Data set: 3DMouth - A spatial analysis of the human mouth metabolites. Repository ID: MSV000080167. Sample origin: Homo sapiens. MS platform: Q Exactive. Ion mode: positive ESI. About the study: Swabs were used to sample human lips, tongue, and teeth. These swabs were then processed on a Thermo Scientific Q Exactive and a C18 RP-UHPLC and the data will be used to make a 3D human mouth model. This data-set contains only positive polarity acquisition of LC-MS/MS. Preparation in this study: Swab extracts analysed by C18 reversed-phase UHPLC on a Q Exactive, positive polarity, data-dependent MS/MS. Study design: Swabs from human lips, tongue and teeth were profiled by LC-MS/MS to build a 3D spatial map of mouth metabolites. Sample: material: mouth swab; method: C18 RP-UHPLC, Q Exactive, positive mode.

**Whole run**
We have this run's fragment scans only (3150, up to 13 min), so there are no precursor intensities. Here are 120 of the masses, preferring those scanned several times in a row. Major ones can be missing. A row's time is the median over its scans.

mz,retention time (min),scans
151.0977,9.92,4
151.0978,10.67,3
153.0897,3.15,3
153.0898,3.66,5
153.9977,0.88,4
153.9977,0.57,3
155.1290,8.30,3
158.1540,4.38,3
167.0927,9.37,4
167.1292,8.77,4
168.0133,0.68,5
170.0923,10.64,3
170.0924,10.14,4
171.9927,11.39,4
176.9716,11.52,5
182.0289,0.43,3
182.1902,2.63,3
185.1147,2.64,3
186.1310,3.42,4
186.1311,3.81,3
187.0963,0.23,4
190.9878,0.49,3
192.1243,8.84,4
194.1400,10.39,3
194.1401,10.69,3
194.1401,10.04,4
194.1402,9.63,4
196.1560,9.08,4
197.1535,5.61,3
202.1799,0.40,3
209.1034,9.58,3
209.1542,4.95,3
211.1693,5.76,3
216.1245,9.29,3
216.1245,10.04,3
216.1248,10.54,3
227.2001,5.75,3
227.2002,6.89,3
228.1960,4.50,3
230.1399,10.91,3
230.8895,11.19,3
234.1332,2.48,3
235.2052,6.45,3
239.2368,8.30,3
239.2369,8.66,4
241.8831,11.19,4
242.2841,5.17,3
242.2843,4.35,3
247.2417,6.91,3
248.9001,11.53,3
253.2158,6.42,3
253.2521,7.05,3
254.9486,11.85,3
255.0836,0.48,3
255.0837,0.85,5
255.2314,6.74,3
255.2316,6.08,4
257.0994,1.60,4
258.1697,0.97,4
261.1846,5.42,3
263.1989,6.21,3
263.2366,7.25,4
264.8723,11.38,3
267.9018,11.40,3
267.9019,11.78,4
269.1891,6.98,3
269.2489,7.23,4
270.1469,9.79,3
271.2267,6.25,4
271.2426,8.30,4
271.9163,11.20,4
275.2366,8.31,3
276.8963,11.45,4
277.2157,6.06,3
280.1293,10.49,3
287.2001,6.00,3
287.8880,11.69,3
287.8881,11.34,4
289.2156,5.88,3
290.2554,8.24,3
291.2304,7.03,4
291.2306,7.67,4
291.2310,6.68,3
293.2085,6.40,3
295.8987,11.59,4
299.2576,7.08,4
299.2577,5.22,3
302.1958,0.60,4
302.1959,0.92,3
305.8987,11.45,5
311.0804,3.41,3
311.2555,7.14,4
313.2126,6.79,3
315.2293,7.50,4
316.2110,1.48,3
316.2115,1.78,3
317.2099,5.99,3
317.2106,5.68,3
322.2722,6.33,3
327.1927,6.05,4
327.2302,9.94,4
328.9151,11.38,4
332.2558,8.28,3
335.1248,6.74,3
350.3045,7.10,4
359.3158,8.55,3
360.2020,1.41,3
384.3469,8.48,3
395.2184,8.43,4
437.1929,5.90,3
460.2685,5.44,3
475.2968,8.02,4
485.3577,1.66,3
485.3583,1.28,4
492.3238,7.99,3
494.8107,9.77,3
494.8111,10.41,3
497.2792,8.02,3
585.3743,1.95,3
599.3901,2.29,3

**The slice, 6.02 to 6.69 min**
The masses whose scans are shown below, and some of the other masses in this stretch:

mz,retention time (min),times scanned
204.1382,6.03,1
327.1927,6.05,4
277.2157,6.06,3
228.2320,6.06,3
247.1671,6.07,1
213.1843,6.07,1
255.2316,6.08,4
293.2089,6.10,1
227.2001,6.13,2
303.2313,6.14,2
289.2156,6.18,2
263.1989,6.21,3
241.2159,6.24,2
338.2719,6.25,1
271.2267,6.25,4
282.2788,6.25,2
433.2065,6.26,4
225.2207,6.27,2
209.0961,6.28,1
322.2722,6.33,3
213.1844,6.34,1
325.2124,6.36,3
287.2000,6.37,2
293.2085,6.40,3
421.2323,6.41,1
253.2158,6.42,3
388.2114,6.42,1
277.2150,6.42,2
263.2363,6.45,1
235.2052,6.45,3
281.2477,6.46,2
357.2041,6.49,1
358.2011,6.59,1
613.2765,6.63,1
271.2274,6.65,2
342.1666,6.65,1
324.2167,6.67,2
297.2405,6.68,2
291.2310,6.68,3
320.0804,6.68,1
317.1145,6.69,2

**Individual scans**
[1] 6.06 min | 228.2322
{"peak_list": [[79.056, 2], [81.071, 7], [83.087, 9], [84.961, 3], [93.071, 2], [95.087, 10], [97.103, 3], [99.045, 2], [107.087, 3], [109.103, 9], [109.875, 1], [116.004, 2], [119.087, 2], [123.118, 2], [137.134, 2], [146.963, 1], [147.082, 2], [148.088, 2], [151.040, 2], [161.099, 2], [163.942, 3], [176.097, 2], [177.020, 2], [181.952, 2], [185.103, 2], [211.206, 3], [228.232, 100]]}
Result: Precursor loses NH3 to 211.206. Best ion formula, uncertain: C14H30NO+.

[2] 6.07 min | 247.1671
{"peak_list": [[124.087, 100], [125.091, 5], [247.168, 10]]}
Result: Best ion formula, uncertain: C12H19N6+. Estimated probability 0.74.

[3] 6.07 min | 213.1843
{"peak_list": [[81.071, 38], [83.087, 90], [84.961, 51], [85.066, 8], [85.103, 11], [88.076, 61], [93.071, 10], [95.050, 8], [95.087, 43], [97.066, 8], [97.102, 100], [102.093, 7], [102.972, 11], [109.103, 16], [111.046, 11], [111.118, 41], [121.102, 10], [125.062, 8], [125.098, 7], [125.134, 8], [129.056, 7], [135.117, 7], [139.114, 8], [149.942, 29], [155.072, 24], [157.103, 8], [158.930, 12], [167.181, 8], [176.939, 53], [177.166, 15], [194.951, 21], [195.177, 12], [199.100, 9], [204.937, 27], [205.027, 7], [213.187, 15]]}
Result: The ion is C13H25O2+.

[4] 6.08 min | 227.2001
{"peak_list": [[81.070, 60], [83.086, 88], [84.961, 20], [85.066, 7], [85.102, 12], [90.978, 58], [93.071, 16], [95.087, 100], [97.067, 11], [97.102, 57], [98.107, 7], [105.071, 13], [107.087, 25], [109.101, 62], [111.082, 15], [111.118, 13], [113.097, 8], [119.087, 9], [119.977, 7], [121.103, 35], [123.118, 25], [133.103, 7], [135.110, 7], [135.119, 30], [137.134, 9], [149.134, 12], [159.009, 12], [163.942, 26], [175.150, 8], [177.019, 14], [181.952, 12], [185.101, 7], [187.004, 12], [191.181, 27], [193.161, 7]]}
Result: Peaks explained: 109.101 C8H13+, 83.086 C6H11+, 81.070 C6H9+. C14H27O2+; most likely C14H26O2 as [M+H]+. No structure assigned.

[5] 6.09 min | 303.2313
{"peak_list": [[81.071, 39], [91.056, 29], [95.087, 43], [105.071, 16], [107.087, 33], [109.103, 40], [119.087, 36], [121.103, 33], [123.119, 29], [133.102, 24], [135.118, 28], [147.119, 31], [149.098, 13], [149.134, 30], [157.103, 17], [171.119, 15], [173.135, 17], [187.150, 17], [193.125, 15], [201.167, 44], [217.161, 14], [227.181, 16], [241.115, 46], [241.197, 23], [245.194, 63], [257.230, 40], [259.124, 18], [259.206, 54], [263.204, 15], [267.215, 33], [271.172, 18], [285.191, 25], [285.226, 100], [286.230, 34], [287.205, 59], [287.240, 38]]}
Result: Fragments with one fitting formula: 133.102 C10H13+, 107.087 C8H11+.

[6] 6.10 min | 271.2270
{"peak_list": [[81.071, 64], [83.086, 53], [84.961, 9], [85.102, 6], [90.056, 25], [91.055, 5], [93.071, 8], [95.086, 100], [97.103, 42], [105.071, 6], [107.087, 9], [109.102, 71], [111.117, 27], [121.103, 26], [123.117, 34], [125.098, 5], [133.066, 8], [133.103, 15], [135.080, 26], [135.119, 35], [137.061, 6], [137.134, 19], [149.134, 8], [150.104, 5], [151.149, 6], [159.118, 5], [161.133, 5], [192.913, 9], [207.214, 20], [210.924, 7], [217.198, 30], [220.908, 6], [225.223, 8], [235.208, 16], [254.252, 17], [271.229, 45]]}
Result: C16H31O3+; most likely C16H30O3 as [M+H]+. No structure assigned. A better scan would help confirm this. Estimated probability 0.83.

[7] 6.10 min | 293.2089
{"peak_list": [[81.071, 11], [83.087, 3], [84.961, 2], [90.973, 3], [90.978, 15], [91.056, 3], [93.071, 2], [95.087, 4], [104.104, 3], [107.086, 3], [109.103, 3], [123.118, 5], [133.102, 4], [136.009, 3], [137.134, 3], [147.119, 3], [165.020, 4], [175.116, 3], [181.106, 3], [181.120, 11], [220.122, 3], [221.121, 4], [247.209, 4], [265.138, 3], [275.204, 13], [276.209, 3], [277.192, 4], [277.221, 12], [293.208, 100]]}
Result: Best ion formula, uncertain: C16H30NaO3+. This ion alone may not settle the call.

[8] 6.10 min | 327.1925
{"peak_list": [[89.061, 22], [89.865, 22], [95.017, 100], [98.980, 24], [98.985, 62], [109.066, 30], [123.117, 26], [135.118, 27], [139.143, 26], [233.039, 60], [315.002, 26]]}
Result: Fragments with one fitting formula: 123.117 C9H15+, 109.066 C7H9O+, 89.061 C4H9O2+. Commonly read as 89.061 (polyethylene glycol unit), though other structures fit.

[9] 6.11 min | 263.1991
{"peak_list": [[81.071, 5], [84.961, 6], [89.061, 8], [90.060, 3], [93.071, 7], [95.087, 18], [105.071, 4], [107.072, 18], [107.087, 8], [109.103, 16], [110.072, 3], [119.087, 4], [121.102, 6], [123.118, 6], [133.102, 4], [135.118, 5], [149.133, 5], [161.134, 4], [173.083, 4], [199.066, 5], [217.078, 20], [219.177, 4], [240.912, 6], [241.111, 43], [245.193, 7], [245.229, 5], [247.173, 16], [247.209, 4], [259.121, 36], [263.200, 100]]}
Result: Best ion formula, uncertain: C15H28NaO2+. This ion alone may not settle the call. Much of the strong signal is not assigned to this ion.

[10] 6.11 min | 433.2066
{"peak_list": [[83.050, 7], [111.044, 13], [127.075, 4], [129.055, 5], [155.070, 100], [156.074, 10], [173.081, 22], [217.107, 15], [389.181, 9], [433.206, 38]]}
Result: Peaks explained: 173.081 C8H13O4+, 155.070 C8H11O3+. Tentatively 1,4,7,14,17,20-hexaoxacyclohexacosane-8,13,21,26-tetrone, O=C1CCCCC(=O)OCCOCCOC(=O)CCCCC(=O)OCCOCCO1 (C20H32O10, [M+H]+). Estimated probability 0.67. Likely class: Carboxylic acids and derivatives.
Possible structures for C20H32O10 [M+H]+ (probability):
  1,4,7,14,17,20-hexaoxacyclohexacosane-8,13,21,26-tetrone, O=C1CCCCC(=O)OCCOCCOC(=O)CCCCC(=O)OCCOCCO1, p=67%
  not listed, p=33%

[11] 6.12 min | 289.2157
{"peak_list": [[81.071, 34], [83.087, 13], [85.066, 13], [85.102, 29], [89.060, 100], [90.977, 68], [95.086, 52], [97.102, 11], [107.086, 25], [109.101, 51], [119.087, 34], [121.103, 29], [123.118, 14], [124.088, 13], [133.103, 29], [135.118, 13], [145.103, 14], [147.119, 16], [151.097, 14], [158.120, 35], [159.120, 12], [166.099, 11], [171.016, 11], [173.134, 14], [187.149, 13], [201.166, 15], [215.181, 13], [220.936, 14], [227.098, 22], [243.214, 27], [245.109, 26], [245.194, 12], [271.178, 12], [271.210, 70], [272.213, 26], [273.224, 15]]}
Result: Fragments with one fitting formula: 109.101 C8H13+, 95.086 C7H11+, 89.060 C4H9O2+, 85.102 C6H13+, 81.071 C6H9+. Commonly read as 89.060 (polyethylene glycol unit), though other structures fit.

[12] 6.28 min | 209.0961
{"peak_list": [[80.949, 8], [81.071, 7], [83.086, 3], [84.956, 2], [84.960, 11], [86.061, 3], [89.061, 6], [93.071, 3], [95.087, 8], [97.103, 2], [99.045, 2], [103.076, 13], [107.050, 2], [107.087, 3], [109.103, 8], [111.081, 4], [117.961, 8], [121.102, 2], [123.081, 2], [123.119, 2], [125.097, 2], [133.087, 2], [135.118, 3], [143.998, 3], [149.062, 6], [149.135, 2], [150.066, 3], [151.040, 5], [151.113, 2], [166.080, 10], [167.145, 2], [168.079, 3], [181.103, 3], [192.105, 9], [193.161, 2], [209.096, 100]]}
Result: Precursor loses CO to 181.103. Best ion formula, uncertain: C15H13O+. The call may need more than this one scan.

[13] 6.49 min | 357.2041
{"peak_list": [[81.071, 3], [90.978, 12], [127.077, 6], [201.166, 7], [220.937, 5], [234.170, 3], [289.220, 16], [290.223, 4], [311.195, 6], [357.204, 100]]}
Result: Fragments with one fitting formula: 127.077 C7H11O2+, 81.071 C6H9+.

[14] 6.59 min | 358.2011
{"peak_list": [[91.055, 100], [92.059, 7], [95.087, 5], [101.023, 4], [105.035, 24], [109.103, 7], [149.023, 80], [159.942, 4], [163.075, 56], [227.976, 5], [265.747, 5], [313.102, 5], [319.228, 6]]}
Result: Fragment formulas: 163.075 C10H11O2+, 149.023 C8H5O3+, 105.035 C7H5O+, 91.055 C7H7+. Best ion formula, uncertain: C21H28NO4+. Estimated probability 0.75.

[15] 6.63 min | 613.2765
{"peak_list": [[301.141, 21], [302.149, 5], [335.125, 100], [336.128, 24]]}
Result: Tentative formulas, best first: C30H46O11P+ 0.08.

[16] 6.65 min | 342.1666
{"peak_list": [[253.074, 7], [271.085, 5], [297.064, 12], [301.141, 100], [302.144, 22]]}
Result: Tentative formulas, best first: C13H29NO7P+ 0.17.

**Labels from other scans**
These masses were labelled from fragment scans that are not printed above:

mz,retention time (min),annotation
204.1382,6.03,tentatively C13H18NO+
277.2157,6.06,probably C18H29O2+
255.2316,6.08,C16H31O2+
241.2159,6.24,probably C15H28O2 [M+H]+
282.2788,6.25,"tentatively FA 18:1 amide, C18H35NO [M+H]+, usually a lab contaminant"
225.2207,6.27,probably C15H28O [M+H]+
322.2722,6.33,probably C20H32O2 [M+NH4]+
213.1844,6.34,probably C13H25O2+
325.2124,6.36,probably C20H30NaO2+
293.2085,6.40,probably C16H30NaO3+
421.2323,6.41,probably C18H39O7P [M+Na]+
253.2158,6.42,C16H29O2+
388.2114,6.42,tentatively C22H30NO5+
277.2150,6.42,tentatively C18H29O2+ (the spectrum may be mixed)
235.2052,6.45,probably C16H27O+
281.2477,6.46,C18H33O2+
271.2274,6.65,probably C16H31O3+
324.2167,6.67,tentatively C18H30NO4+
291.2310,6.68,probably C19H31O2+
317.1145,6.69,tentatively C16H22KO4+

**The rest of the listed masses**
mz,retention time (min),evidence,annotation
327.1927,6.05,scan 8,unassigned
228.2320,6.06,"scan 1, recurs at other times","tentatively C14H30NO+ (perhaps background, or a peak's tail)"
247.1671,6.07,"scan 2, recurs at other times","tentatively C12H19N6+ (perhaps background, or a peak's tail)"
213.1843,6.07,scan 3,probably C13H25O2+
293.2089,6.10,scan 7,tentatively C16H30NaO3+
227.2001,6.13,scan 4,probably C14H26O2 [M+H]+
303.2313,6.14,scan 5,unassigned
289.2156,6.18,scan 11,unassigned
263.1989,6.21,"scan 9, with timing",probably [M+Na]+ of the molecule that gives 241.2159 (C15H28O2)
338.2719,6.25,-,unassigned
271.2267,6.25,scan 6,probably C16H30O3 [M+H]+
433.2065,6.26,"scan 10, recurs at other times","tentatively 1,4,7,14,17,20-hexaoxacyclohexacosane-8,13,21,26-tetrone, C20H32O10 [M+H]+, usually a lab contaminant (perhaps background, or a peak's tail)"
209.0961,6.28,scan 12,tentatively C15H13O+
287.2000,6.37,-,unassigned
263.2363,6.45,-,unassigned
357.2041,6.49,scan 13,unassigned
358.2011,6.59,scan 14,tentatively C21H28NO4+
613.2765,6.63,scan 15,unassigned
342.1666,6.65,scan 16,unassigned
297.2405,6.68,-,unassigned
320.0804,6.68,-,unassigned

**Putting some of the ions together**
- At 6.24 min, 2 masses probably come from one molecule, C15H28O2: 241.2159 [M+H]+ and 263.1989 [M+Na]+.